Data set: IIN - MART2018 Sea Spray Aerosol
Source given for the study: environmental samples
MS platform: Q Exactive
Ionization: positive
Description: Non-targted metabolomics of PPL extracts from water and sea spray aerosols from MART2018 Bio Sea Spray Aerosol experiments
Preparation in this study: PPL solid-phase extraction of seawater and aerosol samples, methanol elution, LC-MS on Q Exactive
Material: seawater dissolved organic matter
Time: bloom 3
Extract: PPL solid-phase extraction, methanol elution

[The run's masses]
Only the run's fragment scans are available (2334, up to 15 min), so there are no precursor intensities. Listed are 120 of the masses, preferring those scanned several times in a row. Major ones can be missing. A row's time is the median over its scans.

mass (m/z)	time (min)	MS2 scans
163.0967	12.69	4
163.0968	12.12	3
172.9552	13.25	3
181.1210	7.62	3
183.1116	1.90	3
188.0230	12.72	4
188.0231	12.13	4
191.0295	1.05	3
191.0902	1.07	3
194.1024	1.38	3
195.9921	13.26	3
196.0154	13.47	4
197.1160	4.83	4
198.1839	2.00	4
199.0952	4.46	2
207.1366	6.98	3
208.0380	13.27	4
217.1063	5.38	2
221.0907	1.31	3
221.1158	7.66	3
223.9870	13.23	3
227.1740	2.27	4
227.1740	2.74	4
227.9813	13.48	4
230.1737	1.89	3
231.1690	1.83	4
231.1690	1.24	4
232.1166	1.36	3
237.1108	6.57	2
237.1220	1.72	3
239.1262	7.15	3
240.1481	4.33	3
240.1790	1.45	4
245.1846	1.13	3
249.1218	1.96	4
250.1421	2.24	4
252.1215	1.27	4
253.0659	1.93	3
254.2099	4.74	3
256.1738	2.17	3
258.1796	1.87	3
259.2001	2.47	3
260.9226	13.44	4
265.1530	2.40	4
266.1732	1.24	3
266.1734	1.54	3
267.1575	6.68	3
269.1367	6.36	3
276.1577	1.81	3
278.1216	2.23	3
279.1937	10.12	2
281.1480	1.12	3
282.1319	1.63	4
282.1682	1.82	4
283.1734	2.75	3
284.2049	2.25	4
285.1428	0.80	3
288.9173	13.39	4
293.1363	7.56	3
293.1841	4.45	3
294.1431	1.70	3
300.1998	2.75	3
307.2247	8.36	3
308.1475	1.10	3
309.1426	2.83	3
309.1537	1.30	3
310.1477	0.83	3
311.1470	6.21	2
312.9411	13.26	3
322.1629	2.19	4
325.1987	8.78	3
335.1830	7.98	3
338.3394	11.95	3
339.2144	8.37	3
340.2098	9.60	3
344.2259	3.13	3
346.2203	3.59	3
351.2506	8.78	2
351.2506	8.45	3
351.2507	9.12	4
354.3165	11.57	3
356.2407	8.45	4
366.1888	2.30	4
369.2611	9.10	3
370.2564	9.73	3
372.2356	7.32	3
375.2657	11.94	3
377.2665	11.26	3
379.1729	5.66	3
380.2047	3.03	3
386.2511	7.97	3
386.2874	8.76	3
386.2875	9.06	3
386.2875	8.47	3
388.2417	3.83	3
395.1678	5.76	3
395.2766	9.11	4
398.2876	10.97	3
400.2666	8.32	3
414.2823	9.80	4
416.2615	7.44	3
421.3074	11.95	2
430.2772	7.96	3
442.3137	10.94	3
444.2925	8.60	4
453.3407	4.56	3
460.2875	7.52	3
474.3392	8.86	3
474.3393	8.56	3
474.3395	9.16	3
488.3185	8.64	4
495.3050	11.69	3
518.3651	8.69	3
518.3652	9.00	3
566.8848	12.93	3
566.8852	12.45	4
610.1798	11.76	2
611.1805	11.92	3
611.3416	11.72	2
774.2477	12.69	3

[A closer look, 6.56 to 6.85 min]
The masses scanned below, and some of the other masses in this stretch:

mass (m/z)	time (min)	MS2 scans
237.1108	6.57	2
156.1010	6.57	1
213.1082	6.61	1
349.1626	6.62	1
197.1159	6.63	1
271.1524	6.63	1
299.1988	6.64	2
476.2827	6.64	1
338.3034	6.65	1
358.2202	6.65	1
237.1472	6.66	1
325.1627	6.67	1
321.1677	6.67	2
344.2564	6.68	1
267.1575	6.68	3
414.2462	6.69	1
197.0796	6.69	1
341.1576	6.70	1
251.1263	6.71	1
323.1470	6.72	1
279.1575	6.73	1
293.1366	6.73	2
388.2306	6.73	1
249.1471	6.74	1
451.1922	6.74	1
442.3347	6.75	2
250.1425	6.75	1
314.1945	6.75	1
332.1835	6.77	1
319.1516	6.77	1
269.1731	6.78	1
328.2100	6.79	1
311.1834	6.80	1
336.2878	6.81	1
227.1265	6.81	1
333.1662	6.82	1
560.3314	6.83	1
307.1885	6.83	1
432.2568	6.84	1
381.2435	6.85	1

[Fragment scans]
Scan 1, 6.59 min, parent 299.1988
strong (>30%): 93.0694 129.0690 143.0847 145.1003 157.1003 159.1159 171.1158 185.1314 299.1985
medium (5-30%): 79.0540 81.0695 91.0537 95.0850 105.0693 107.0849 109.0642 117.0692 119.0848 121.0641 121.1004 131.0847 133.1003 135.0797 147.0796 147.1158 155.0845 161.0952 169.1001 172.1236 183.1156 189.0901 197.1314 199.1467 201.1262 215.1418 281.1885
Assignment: Ion formula C20H27O2+; adduct and structure open.
Annotated peaks: 299.1985: C20H27O2+ (precursor); 281.1885: C20H25O+ (loss of H2O); 215.1418: C15H19O+ (loss of C5H8O); 201.1262: C14H17O+ (loss of C6H10O); 199.1467: C15H19+; 197.1314: C15H17+; 189.0901: C12H13O2+; 185.1314: C14H17+; 183.1156: C14H15+; 172.1236: C13H16+•; 171.1158: C13H15+; 169.1001: C13H13+; 161.0952: C11H13O+; 159.1159: C12H15+; 157.1003: C12H13+; 155.0845: C12H11+; 147.1158: C11H15+; 147.0796: C10H11O+; 145.1003: C11H13+; 143.0847: C11H11+; 135.0797: C9H11O+; 133.1003: C10H13+; 131.0847: C10H11+; 129.0690: C10H9+; 121.1004: C9H13+; 121.0641: C8H9O+; 119.0848: C9H11+; 117.0692: C9H9+; 109.0642: C7H9O+; 107.0849: C8H11+; 105.0693: C8H9+; 95.0850: C7H11+; 93.0694: C7H9+; 91.0537: C7H7+; 81.0695: C6H9+; 79.0540: C6H7+

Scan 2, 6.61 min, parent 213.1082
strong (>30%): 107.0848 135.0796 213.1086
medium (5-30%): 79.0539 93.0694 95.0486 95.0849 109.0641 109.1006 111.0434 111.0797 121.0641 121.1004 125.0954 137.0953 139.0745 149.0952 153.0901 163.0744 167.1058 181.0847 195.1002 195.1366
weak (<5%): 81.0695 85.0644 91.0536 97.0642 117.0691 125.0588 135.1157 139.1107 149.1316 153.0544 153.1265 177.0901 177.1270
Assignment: Tentative composition C9H18NaO4+.
Annotated peaks: 213.1086: C9H18NaO4+ (precursor); 153.0901: C9H13O2+; 139.1107: C9H15O+; 139.0745: C8H11O2+; 137.0953: C9H13O+; 135.0796: C9H11O+; 125.0954: C8H13O+; 125.0588: C7H9O2+; 121.1004: C9H13+; 121.0641: C8H9O+; 117.0691: C9H9+; 111.0797: C7H11O+; 111.0434: C6H7O2+; 109.1006: C8H13+; 109.0641: C7H9O+; 107.0848: C8H11+; 97.0642: C6H9O+; 95.0849: C7H11+; 95.0486: C6H7O+; 93.0694: C7H9+; 91.0536: C7H7+; 85.0644: C5H9O+; 81.0695: C6H9+; 79.0539: C6H7+

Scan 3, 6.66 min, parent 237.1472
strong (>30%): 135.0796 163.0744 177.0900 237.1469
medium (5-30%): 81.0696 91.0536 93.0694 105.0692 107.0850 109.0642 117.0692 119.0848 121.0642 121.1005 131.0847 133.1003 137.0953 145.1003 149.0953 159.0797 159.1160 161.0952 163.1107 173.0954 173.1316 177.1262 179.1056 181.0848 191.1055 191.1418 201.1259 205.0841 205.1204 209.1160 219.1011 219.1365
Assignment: Ion formula C14H21O3+; adduct and structure open.
Annotated peaks: 237.1469: C14H21O3+ (precursor); 219.1365: C14H19O2+ (loss of H2O); 209.1160: C12H17O3+ (loss of C2H4); 205.1204: C13H17O2+ (loss of CH4O); 201.1259: C14H17O+ (loss of 2 H2O); 191.1418: C13H19O+ (loss of CH2O2); 191.1055: C12H15O2+ (loss of C2H6O); 181.0848: C10H13O3+ (loss of C4H8); 179.1056: C11H15O2+ (loss of C3H6O); 177.1262: C12H17O+ (loss of C2H4O2); 177.0900: C11H13O2+ (loss of C3H8O); 173.1316: C13H17+ (loss of CH2O2 + H2O); 173.0954: C12H13O+; 163.1107: C11H15O+ (loss of C3H6O2); 163.0744: C10H11O2+ (loss of C4H10O); 161.0952: C11H13O+ (loss of C3H8O2); 159.1160: C12H15+ (loss of C2H6O3); 159.0797: C11H11O+; 149.0953: C10H13O+ (loss of C4H8O2); 145.1003: C11H13+ (loss of C3H8O3); 137.0953: C9H13O+; 135.0796: C9H11O+; 133.1003: C10H13+; 131.0847: C10H11+; 121.1005: C9H13+; 121.0642: C8H9O+; 119.0848: C9H11+; 117.0692: C9H9+; 109.0642: C7H9O+; 107.0850: C8H11+; 105.0692: C8H9+; 93.0694: C7H9+; 91.0536: C7H7+; 81.0696: C6H9+

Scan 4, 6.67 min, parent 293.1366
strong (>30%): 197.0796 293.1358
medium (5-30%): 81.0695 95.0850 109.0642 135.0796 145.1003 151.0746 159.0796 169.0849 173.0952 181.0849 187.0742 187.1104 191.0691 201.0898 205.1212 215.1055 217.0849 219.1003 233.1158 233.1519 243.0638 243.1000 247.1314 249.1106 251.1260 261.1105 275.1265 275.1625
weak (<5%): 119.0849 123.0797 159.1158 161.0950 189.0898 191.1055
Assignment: Ion formula C16H21O5+; adduct and structure open.
Annotated peaks: 293.1358: C16H21O5+ (precursor); 275.1265: C16H19O4+ (loss of H2O); 261.1105: C15H17O4+ (loss of CH4O); 251.1260: C14H19O4+ (loss of C2H2O); 249.1106: C14H17O4+ (loss of C2H4O); 247.1314: C15H19O3+ (loss of CH2O2); 243.1000: C15H15O3+; 233.1158: C14H17O3+ (loss of C2H4O2); 219.1003: C13H15O3+ (loss of C3H6O2); 217.0849: C13H13O3+ (loss of C3H8O2); 215.1055: C14H15O2+ (loss of C2H6O3); 205.1212: C13H17O2+ (loss of C3H4O3); 201.0898: C13H13O2+ (loss of C3H8O3); 197.0796: C10H13O4+ (loss of C6H8O); 191.1055: C12H15O2+; 191.0691: C11H11O3+; 189.0898: C12H13O2+; 187.1104: C13H15O+; 187.0742: C12H11O2+; 181.0849: C10H13O3+; 173.0952: C12H13O+; 169.0849: C9H13O3+; 161.0950: C11H13O+; 159.1158: C12H15+; 159.0796: C11H11O+; 151.0746: C9H11O2+; 145.1003: C11H13+; 135.0796: C9H11O+; 123.0797: C8H11O+; 119.0849: C9H11+; 109.0642: C7H9O+; 95.0850: C7H11+; 81.0695: C6H9+
Structure candidates for C16H22O6 [M+H-H2O]+, most likely first: COc1c(O)c(C)c(CC=C(C)CCC(=O)O)c(O)c1OC, p=28%; COc1c(O)c(C)c2c(c1OC)OC(C)(CCC(=O)O)CC2, p=10%; not listed, p=62%

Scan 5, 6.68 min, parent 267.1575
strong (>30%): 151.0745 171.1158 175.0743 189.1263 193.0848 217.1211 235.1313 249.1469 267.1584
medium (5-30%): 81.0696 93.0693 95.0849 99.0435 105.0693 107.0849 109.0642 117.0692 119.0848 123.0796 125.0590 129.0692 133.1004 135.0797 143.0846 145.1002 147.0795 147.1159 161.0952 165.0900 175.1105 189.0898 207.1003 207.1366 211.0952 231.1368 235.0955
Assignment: Ion formula C15H23O4+; adduct and structure open.
Annotated peaks: 267.1584: C15H23O4+ (precursor); 249.1469: C15H21O3+ (loss of H2O); 235.1313: C14H19O3+ (loss of CH4O); 231.1368: C15H19O2+ (loss of 2 H2O); 217.1211: C14H17O2+; 211.0952: C11H15O4+ (loss of C4H8); 207.1366: C13H19O2+ (loss of C2H4O2); 207.1003: C12H15O3+ (loss of C3H8O); 193.0848: C11H13O3+ (loss of C4H10O); 189.1263: C13H17O+ (loss of C2H6O3); 189.0898: C12H13O2+; 175.1105: C12H15O+ (loss of C3H8O3); 171.1158: C13H15+; 165.0900: C10H13O2+; 161.0952: C11H13O+; 151.0745: C9H11O2+; 147.1159: C11H15+; 147.0795: C10H11O+; 145.1002: C11H13+; 143.0846: C11H11+; 135.0797: C9H11O+; 133.1004: C10H13+; 129.0692: C10H9+; 125.0590: C7H9O2+; 123.0796: C8H11O+; 119.0848: C9H11+; 117.0692: C9H9+; 109.0642: C7H9O+; 107.0849: C8H11+; 105.0693: C8H9+; 99.0435: C5H7O2+; 95.0849: C7H11+; 93.0693: C7H9+; 81.0696: C6H9+

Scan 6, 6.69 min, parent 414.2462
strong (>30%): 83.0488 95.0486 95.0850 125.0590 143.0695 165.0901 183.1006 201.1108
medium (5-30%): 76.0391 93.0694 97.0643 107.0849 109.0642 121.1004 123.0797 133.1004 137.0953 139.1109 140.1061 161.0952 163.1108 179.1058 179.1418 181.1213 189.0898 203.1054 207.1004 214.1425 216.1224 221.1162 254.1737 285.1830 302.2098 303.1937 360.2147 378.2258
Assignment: Ion formula C21H36NO7+; adduct and structure open.
Annotated peaks: 378.2258: C21H32NO5+ (loss of 2 H2O); 360.2147: C21H30NO4+ (loss of 3 H2O); 303.1937: C19H27O3+; 302.2098: C19H28NO2+; 285.1830: C19H25O2+; 254.1737: C14H24NO3+; 221.1162: C13H17O3+; 216.1224: C10H18NO4+; 214.1425: C11H20NO3+; 207.1004: C12H15O3+; 203.1054: C13H15O2+; 201.1108: C10H17O4+; 189.0898: C12H13O2+; 183.1006: C10H15O3+; 181.1213: C11H17O2+; 179.1418: C12H19O+; 179.1058: C11H15O2+; 165.0901: C10H13O2+; 163.1108: C11H15O+; 161.0952: C11H13O+; 143.0695: C7H11O3+; 140.1061: C8H14NO+; 139.1109: C9H15O+; 137.0953: C9H13O+; 133.1004: C10H13+; 125.0590: C7H9O2+; 123.0797: C8H11O+; 121.1004: C9H13+; 109.0642: C7H9O+; 107.0849: C8H11+; 97.0643: C6H9O+; 95.0850: C7H11+; 95.0486: C6H7O+; 93.0694: C7H9+; 83.0488: C5H7O+; 76.0391: C2H6NO2+

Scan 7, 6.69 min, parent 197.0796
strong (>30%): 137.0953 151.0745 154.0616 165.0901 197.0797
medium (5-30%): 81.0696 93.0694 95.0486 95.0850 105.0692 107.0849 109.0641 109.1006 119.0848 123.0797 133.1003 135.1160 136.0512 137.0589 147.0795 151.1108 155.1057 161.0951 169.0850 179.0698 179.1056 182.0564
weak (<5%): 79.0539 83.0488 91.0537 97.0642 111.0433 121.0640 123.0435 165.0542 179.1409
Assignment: Ion formula C10H13O4+; adduct and structure open.
Annotated peaks: 197.0797: C10H13O4+ (precursor); 182.0564: C9H10O4+•; 179.0698: C10H11O3+ (loss of H2O); 169.0850: C9H13O3+ (loss of CO); 165.0542: C9H9O3+ (loss of CH4O); 154.0616: C8H10O3+•; 151.0745: C9H11O2+ (loss of CH2O2); 137.0589: C8H9O2+ (loss of C2H4O2); 136.0512: C8H8O2+•; 123.0797: C8H11O+ (loss of C2H2O3); 123.0435: C7H7O2+ (loss of C3H6O2); 121.0640: C8H9O+ (loss of C2H4O3); 119.0848: C9H11+ (loss of CH2O4); 111.0433: C6H7O2+ (loss of C4H6O2); 109.1006: C8H13+ (loss of C2O4); 109.0641: C7H9O+ (loss of C3H4O3); 107.0849: C8H11+ (loss of C2H2O4); 105.0692: C8H9+ (loss of C2H4O4); 97.0642: C6H9O+; 95.0850: C7H11+; 95.0486: C6H7O+; 93.0694: C7H9+; 91.0537: C7H7+; 83.0488: C5H7O+; 81.0696: C6H9+; 79.0539: C6H7+

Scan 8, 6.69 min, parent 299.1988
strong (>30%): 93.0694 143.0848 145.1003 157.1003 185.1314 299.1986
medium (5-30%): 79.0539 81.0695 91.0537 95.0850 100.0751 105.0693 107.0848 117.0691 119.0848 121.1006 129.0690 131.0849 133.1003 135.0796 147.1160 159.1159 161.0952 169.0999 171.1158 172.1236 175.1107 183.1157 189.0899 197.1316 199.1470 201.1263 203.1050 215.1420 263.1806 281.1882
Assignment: Ion formula C20H27O2+; adduct and structure open.
Annotated peaks: 299.1986: C20H27O2+ (precursor); 281.1882: C20H25O+ (loss of H2O); 215.1420: C15H19O+ (loss of C5H8O); 203.1050: C13H15O2+ (loss of C7H12); 201.1263: C14H17O+ (loss of C6H10O); 199.1470: C15H19+; 197.1316: C15H17+; 189.0899: C12H13O2+; 185.1314: C14H17+; 183.1157: C14H15+; 175.1107: C12H15O+; 172.1236: C13H16+•; 171.1158: C13H15+; 169.0999: C13H13+; 161.0952: C11H13O+; 159.1159: C12H15+; 157.1003: C12H13+; 147.1160: C11H15+; 145.1003: C11H13+; 143.0848: C11H11+; 135.0796: C9H11O+; 133.1003: C10H13+; 131.0849: C10H11+; 129.0690: C10H9+; 121.1006: C9H13+; 119.0848: C9H11+; 117.0691: C9H9+; 107.0848: C8H11+; 105.0693: C8H9+; 95.0850: C7H11+; 93.0694: C7H9+; 91.0537: C7H7+; 81.0695: C6H9+; 79.0539: C6H7+

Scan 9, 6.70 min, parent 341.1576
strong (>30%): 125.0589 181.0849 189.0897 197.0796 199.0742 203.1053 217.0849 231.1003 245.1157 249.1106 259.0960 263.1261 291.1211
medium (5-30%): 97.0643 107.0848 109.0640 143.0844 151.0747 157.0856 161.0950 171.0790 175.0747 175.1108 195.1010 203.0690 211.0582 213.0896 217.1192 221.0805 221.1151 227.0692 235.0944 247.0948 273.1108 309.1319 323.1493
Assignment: Ion C17H25O7+, likely [M+H]+ of C17H24O7; structure open.
Annotated peaks: 309.1319: C16H21O6+ (loss of CH4O); 291.1211: C16H19O5+; 273.1108: C16H17O4+; 263.1261: C15H19O4+ (loss of C2H6O3); 249.1106: C14H17O4+ (loss of C3H8O3); 247.0948: C14H15O4+; 245.1157: C15H17O3+; 235.0944: C13H15O4+; 231.1003: C14H15O3+; 227.0692: C14H11O3+; 221.1151: C13H17O3+; 213.0896: C14H13O2+; 211.0582: C10H11O5+; 203.1053: C13H15O2+; 197.0796: C10H13O4+; 195.1010: C11H15O3+; 189.0897: C12H13O2+; 181.0849: C10H13O3+; 175.1108: C12H15O+; 175.0747: C11H11O2+; 171.0790: C12H11O+; 161.0950: C11H13O+; 157.0856: C8H13O3+; 151.0747: C9H11O2+; 143.0844: C11H11+; 125.0589: C7H9O2+; 109.0640: C7H9O+; 107.0848: C8H11+; 97.0643: C6H9O+

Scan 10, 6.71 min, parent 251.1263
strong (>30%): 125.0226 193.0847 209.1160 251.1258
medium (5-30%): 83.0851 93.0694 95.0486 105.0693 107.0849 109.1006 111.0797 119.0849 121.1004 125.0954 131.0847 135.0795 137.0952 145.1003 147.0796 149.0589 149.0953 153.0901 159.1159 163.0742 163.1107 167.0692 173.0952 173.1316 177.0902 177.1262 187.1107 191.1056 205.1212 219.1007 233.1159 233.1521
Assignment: Ion formula C14H19O4+; adduct and structure open.
Annotated peaks: 251.1258: C14H19O4+ (precursor); 233.1159: C14H17O3+ (loss of H2O); 219.1007: C13H15O3+ (loss of CH4O); 209.1160: C12H17O3+ (loss of C2H2O); 205.1212: C13H17O2+ (loss of CH2O2); 193.0847: C11H13O3+ (loss of C3H6O); 191.1056: C12H15O2+ (loss of C2H4O2); 187.1107: C13H15O+ (loss of CH2O2 + H2O); 177.1262: C12H17O+ (loss of C2H2O3); 177.0902: C11H13O2+ (loss of C3H6O2); 173.1316: C13H17+ (loss of CH2O4); 173.0952: C12H13O+ (loss of C2H6O3); 167.0692: C9H11O3+ (loss of C5H8O); 163.1107: C11H15O+ (loss of C3H4O3); 163.0742: C10H11O2+ (loss of C4H8O2); 159.1159: C12H15+ (loss of C2H4O4); 153.0901: C9H13O2+ (loss of C5H6O2); 149.0953: C10H13O+; 149.0589: C9H9O2+; 147.0796: C10H11O+; 145.1003: C11H13+; 137.0952: C9H13O+; 135.0795: C9H11O+; 131.0847: C10H11+; 125.0954: C8H13O+; 125.0226: C6H5O3+; 121.1004: C9H13+; 119.0849: C9H11+; 111.0797: C7H11O+; 109.1006: C8H13+; 107.0849: C8H11+; 105.0693: C8H9+; 95.0486: C6H7O+; 93.0694: C7H9+; 83.0851: C6H11+

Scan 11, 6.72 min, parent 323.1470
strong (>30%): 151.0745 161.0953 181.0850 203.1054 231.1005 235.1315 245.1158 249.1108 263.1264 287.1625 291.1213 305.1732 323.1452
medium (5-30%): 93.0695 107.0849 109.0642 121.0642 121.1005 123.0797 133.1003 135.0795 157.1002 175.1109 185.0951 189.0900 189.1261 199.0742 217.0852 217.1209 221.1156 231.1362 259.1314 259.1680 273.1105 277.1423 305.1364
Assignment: Appears at about the same time as scan 9, and together they fit one molecule, C17H24O7, as [M+H]+ there and [M+H-H2O]+ here. So this ion is probably C17H23O6+.
Annotated peaks: 323.1452: C17H23O6+ (precursor); 305.1364: C17H21O5+ (loss of H2O); 291.1213: C16H19O5+ (loss of CH4O); 277.1423: C16H21O4+ (loss of CH2O2); 273.1105: C16H17O4+; 263.1264: C15H19O4+ (loss of C2H4O2); 259.1314: C16H19O3+ (loss of CH2O2 + H2O); 249.1108: C14H17O4+ (loss of C3H6O2); 245.1158: C15H17O3+ (loss of C2H6O3); 235.1315: C14H19O3+ (loss of C3H4O3); 231.1362: C15H19O2+ (loss of C2H4O4); 231.1005: C14H15O3+ (loss of C3H8O3); 221.1156: C13H17O3+; 217.1209: C14H17O2+; 217.0852: C13H13O3+; 203.1054: C13H15O2+; 189.1261: C13H17O+; 189.0900: C12H13O2+; 185.0951: C13H13O+; 181.0850: C10H13O3+; 175.1109: C12H15O+; 161.0953: C11H13O+; 157.1002: C12H13+; 151.0745: C9H11O2+; 135.0795: C9H11O+; 133.1003: C10H13+; 123.0797: C8H11O+; 121.1005: C9H13+; 121.0642: C8H9O+; 109.0642: C7H9O+; 107.0849: C8H11+; 93.0695: C7H9+

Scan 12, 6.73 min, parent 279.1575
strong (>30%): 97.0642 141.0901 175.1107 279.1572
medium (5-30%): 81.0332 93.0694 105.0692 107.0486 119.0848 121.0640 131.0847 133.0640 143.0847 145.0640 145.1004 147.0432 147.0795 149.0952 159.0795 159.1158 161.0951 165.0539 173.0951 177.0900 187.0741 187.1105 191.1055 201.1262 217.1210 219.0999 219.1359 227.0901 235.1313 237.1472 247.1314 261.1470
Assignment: Ion formula C16H23O4+; adduct and structure open.
Annotated peaks: 279.1572: C16H23O4+ (precursor); 261.1470: C16H21O3+ (loss of H2O); 247.1314: C15H19O3+ (loss of CH4O); 237.1472: C14H21O3+ (loss of C2H2O); 235.1313: C14H19O3+ (loss of C2H4O); 219.1359: C14H19O2+ (loss of C2H4O2); 219.0999: C13H15O3+ (loss of C3H8O); 217.1210: C14H17O2+ (loss of C2H6O2); 201.1262: C14H17O+ (loss of C2H6O3); 191.1055: C12H15O2+ (loss of C4H8O2); 187.1105: C13H15O+ (loss of C3H8O3); 177.0900: C11H13O2+; 175.1107: C12H15O+; 173.0951: C12H13O+; 165.0539: C9H9O3+; 161.0951: C11H13O+; 159.1158: C12H15+; 159.0795: C11H11O+; 149.0952: C10H13O+; 147.0795: C10H11O+; 147.0432: C9H7O2+; 145.1004: C11H13+; 145.0640: C10H9O+; 143.0847: C11H11+; 141.0901: C8H13O2+; 133.0640: C9H9O+; 131.0847: C10H11+; 121.0640: C8H9O+; 119.0848: C9H11+; 107.0486: C7H7O+; 105.0692: C8H9+; 97.0642: C6H9O+; 93.0694: C7H9+; 81.0332: C5H5O+

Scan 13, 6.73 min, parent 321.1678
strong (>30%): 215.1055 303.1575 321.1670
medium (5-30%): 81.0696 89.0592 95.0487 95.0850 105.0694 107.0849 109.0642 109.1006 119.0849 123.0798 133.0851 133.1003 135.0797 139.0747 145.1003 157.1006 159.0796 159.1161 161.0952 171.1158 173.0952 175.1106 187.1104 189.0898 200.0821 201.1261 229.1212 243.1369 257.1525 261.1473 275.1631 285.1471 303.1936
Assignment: Ion C18H25O5+, likely [M+H]+ of C18H24O5; structure open.
Annotated peaks: 321.1670: C18H25O5+ (precursor); 303.1575: C18H23O4+ (loss of H2O); 285.1471: C18H21O3+ (loss of 2 H2O); 275.1631: C17H23O3+ (loss of CH2O2); 261.1473: C16H21O3+ (loss of C2H4O2); 257.1525: C17H21O2+ (loss of CH2O2 + H2O); 243.1369: C16H19O2+ (loss of C2H6O3); 229.1212: C15H17O2+ (loss of C3H8O3); 215.1055: C14H15O2+; 201.1261: C14H17O+; 200.0821: C13H12O2+•; 189.0898: C12H13O2+; 187.1104: C13H15O+; 175.1106: C12H15O+; 173.0952: C12H13O+; 171.1158: C13H15+; 161.0952: C11H13O+; 159.1161: C12H15+; 159.0796: C11H11O+; 157.1006: C12H13+; 145.1003: C11H13+; 139.0747: C8H11O2+; 135.0797: C9H11O+; 133.1003: C10H13+; 123.0798: C8H11O+; 119.0849: C9H11+; 109.1006: C8H13+; 109.0642: C7H9O+; 107.0849: C8H11+; 105.0694: C8H9+; 95.0850: C7H11+; 95.0487: C6H7O+; 81.0696: C6H9+

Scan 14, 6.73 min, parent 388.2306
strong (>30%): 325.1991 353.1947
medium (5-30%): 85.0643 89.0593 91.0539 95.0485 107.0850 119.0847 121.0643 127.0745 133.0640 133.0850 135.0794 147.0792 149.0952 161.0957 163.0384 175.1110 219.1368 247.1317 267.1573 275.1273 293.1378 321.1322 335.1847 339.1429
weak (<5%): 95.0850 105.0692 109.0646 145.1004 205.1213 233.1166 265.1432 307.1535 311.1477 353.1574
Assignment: Ion C19H34NO7+, likely [M+NH4]+ of C19H30O7; structure open.
Annotated peaks: 353.1947: C19H29O6+ (loss of H2O + NH3); 325.1991: C18H29O5+ (loss of CH5NO2); 311.1477: C16H23O6+; 267.1573: C15H23O4+; 205.1213: C13H17O2+; 175.1110: C12H15O+; 163.0384: C9H7O3+; 161.0957: C11H13O+; 149.0952: C10H13O+; 147.0792: C10H11O+; 145.1004: C11H13+; 135.0794: C9H11O+; 133.0850: C6H13O3+; 133.0640: C9H9O+; 127.0745: C7H11O2+; 121.0643: C8H9O+; 119.0847: C9H11+; 109.0646: C7H9O+; 107.0850: C8H11+; 105.0692: C8H9+; 95.0850: C7H11+; 95.0485: C6H7O+; 91.0539: C7H7+; 89.0593: C4H9O2+; 85.0643: C5H9O+

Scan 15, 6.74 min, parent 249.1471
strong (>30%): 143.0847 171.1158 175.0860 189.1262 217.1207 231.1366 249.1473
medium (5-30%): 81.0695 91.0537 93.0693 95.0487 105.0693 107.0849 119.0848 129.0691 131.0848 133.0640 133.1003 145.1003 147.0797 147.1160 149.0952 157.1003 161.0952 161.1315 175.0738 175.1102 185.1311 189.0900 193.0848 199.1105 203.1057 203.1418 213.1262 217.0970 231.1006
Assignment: Ion formula C15H21O3+; adduct and structure open.
Annotated peaks: 249.1473: C15H21O3+ (precursor); 231.1366: C15H19O2+ (loss of H2O); 217.1207: C14H17O2+ (loss of CH4O); 213.1262: C15H17O+ (loss of 2 H2O); 203.1418: C14H19O+ (loss of CH2O2); 203.1057: C13H15O2+ (loss of C2H6O); 199.1105: C14H15O+; 193.0848: C11H13O3+ (loss of C4H8); 189.1262: C13H17O+ (loss of C2H4O2); 189.0900: C12H13O2+ (loss of C3H8O); 185.1311: C14H17+ (loss of CH2O2 + H2O); 175.1102: C12H15O+ (loss of C3H6O2); 175.0738: C11H11O2+ (loss of C4H10O); 171.1158: C13H15+ (loss of C2H6O3); 161.1315: C12H17+ (loss of C3H4O3); 161.0952: C11H13O+ (loss of C4H8O2); 157.1003: C12H13+ (loss of C3H8O3); 149.0952: C10H13O+; 147.1160: C11H15+; 147.0797: C10H11O+; 145.1003: C11H13+; 143.0847: C11H11+; 133.1003: C10H13+; 133.0640: C9H9O+; 131.0848: C10H11+; 129.0691: C10H9+; 119.0848: C9H11+; 107.0849: C8H11+; 105.0693: C8H9+; 95.0487: C6H7O+; 93.0693: C7H9+; 91.0537: C7H7+; 81.0695: C6H9+

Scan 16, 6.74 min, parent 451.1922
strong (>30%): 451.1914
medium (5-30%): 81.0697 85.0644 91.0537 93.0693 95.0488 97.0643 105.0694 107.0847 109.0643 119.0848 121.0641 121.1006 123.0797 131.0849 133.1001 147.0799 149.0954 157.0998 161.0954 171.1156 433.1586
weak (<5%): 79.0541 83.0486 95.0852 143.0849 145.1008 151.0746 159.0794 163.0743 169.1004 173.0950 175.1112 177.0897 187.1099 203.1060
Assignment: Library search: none. No formula scored well. By mass alone: 171.1156 C13H15+, 169.1004 C13H13+, 157.0998 C12H13+, 151.0746 C9H11O2+, 149.0954 C10H13O+, 145.1008 C11H13+, 143.0849 C11H11+, 133.1001 C10H13+, 131.0849 C10H11+, 123.0797 C8H11O+, 121.1006 C9H13+, 121.0641 C8H9O+, 119.0848 C9H11+, 109.0643 C7H9O+, 107.0847 C8H11+, 105.0694 C8H9+, 97.0643 C6H9O+, 95.0852 C7H11+, 95.0488 C6H7O+, 93.0693 C7H9+, 91.0537 C7H7+, 85.0644 C5H9O+, 83.0486 C5H7O+, 81.0697 C6H9+, 79.0541 C6H7+. Possible markers: 91.0537 (benzyl or tropylium).

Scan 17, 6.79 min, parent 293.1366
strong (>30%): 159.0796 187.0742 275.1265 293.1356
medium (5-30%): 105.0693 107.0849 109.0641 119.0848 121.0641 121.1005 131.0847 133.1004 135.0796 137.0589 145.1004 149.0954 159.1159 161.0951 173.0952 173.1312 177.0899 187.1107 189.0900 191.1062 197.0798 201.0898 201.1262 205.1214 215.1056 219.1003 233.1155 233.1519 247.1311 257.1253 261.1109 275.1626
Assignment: Ion formula C16H21O5+; adduct and structure open.
Annotated peaks: 293.1356: C16H21O5+ (precursor); 275.1265: C16H19O4+ (loss of H2O); 261.1109: C15H17O4+ (loss of CH4O); 247.1311: C15H19O3+ (loss of CH2O2); 233.1155: C14H17O3+ (loss of C2H4O2); 219.1003: C13H15O3+ (loss of C3H6O2); 215.1056: C14H15O2+ (loss of C2H6O3); 205.1214: C13H17O2+ (loss of C3H4O3); 201.1262: C14H17O+ (loss of C2H4O4); 201.0898: C13H13O2+ (loss of C3H8O3); 197.0798: C10H13O4+ (loss of C6H8O); 191.1062: C12H15O2+; 189.0900: C12H13O2+; 187.1107: C13H15O+; 187.0742: C12H11O2+; 177.0899: C11H13O2+; 173.1312: C13H17+; 173.0952: C12H13O+; 161.0951: C11H13O+; 159.1159: C12H15+; 159.0796: C11H11O+; 149.0954: C10H13O+; 145.1004: C11H13+; 137.0589: C8H9O2+; 135.0796: C9H11O+; 133.1004: C10H13+; 131.0847: C10H11+; 121.1005: C9H13+; 121.0641: C8H9O+; 119.0848: C9H11+; 109.0641: C7H9O+; 107.0849: C8H11+; 105.0693: C8H9+

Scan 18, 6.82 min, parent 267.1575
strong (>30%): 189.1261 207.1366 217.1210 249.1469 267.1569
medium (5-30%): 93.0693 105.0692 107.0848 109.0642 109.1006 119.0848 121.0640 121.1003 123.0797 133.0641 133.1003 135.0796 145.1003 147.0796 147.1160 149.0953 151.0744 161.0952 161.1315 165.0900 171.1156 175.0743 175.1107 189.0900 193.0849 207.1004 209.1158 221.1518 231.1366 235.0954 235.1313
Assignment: Level 3: related to the [M+H]+ ion of parthenolide, C=C1C(=O)OC2C1CCC(C)=CCCC1(C)OC21, with +H2O (+18.0106 Da). Ion formula C15H23O4+. The link is tentative.
Annotated peaks: 267.1569: C15H23O4+ (precursor); 249.1469: C15H21O3+ (loss of H2O); 231.1366: C15H19O2+ (loss of 2 H2O); 221.1518: C14H21O2+ (loss of CH2O2); 209.1158: C12H17O3+ (loss of C3H6O); 207.1366: C13H19O2+ (loss of C2H4O2); 207.1004: C12H15O3+ (loss of C3H8O); 193.0849: C11H13O3+ (loss of C4H10O); 189.1261: C13H17O+ (loss of C2H6O3); 189.0900: C12H13O2+; 175.1107: C12H15O+ (loss of C3H8O3); 171.1156: C13H15+; 165.0900: C10H13O2+; 161.1315: C12H17+; 161.0952: C11H13O+; 151.0744: C9H11O2+; 149.0953: C10H13O+; 147.1160: C11H15+; 147.0796: C10H11O+; 145.1003: C11H13+; 135.0796: C9H11O+; 133.1003: C10H13+; 133.0641: C9H9O+; 123.0797: C8H11O+; 121.1003: C9H13+; 121.0640: C8H9O+; 119.0848: C9H11+; 109.1006: C8H13+; 109.0642: C7H9O+; 107.0848: C8H11+; 105.0692: C8H9+; 93.0693: C7H9+

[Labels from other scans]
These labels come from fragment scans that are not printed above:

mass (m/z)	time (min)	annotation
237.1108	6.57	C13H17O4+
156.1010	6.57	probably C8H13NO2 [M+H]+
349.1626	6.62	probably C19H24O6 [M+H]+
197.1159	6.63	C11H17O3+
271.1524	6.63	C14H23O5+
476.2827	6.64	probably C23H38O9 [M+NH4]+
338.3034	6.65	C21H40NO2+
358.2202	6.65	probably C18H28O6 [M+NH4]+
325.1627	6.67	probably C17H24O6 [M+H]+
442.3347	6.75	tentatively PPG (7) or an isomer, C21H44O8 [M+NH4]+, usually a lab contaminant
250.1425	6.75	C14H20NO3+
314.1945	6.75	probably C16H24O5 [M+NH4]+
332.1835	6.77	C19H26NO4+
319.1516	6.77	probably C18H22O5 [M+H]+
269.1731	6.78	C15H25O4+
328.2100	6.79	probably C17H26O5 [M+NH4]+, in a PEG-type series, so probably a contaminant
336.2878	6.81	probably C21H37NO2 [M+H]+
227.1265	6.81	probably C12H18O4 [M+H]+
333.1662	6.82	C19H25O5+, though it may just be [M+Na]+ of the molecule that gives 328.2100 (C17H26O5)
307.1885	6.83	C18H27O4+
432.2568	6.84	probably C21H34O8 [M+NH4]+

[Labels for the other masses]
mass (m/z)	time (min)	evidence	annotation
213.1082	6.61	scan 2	tentatively C9H18NaO4+
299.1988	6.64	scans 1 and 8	C20H27O2+
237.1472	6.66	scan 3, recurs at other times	C14H21O3+ (perhaps background, or a peak's tail)
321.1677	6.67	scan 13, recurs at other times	probably C18H24O5 [M+H]+ (perhaps background, or a peak's tail)
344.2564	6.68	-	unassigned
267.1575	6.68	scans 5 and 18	C15H23O4+, in a PEG-type series, so probably a contaminant
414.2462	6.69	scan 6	C21H36NO7+
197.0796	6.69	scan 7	C10H13O4+
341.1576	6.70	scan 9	probably C17H24O7 [M+H]+
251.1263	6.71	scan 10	C14H19O4+
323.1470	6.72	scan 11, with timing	probably [M+H-H2O]+ of the molecule that gives 341.1576 (C17H24O7)
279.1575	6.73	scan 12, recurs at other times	C16H23O4+ (perhaps background, or a peak's tail)
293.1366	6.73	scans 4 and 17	C16H21O5+
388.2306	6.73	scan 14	probably C19H30O7 [M+NH4]+
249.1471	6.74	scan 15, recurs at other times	C15H21O3+ (perhaps background, or a peak's tail)
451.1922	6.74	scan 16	unassigned
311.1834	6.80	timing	probably [M+H]+ of the molecule that gives 328.2100 (C17H26O5), in a PEG-type series, so probably a contaminant
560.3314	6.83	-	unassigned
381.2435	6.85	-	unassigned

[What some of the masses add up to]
- At 6.70 min, 2 masses probably come from one molecule, C17H24O7: 341.1576 [M+H]+ and 323.1470 [M+H-H2O]+.
- At 6.79 min, 2 masses probably come from one molecule, C17H26O5, in a PEG-type series, so probably a contaminant: 328.2100 [M+NH4]+ and 311.1834 [M+H]+.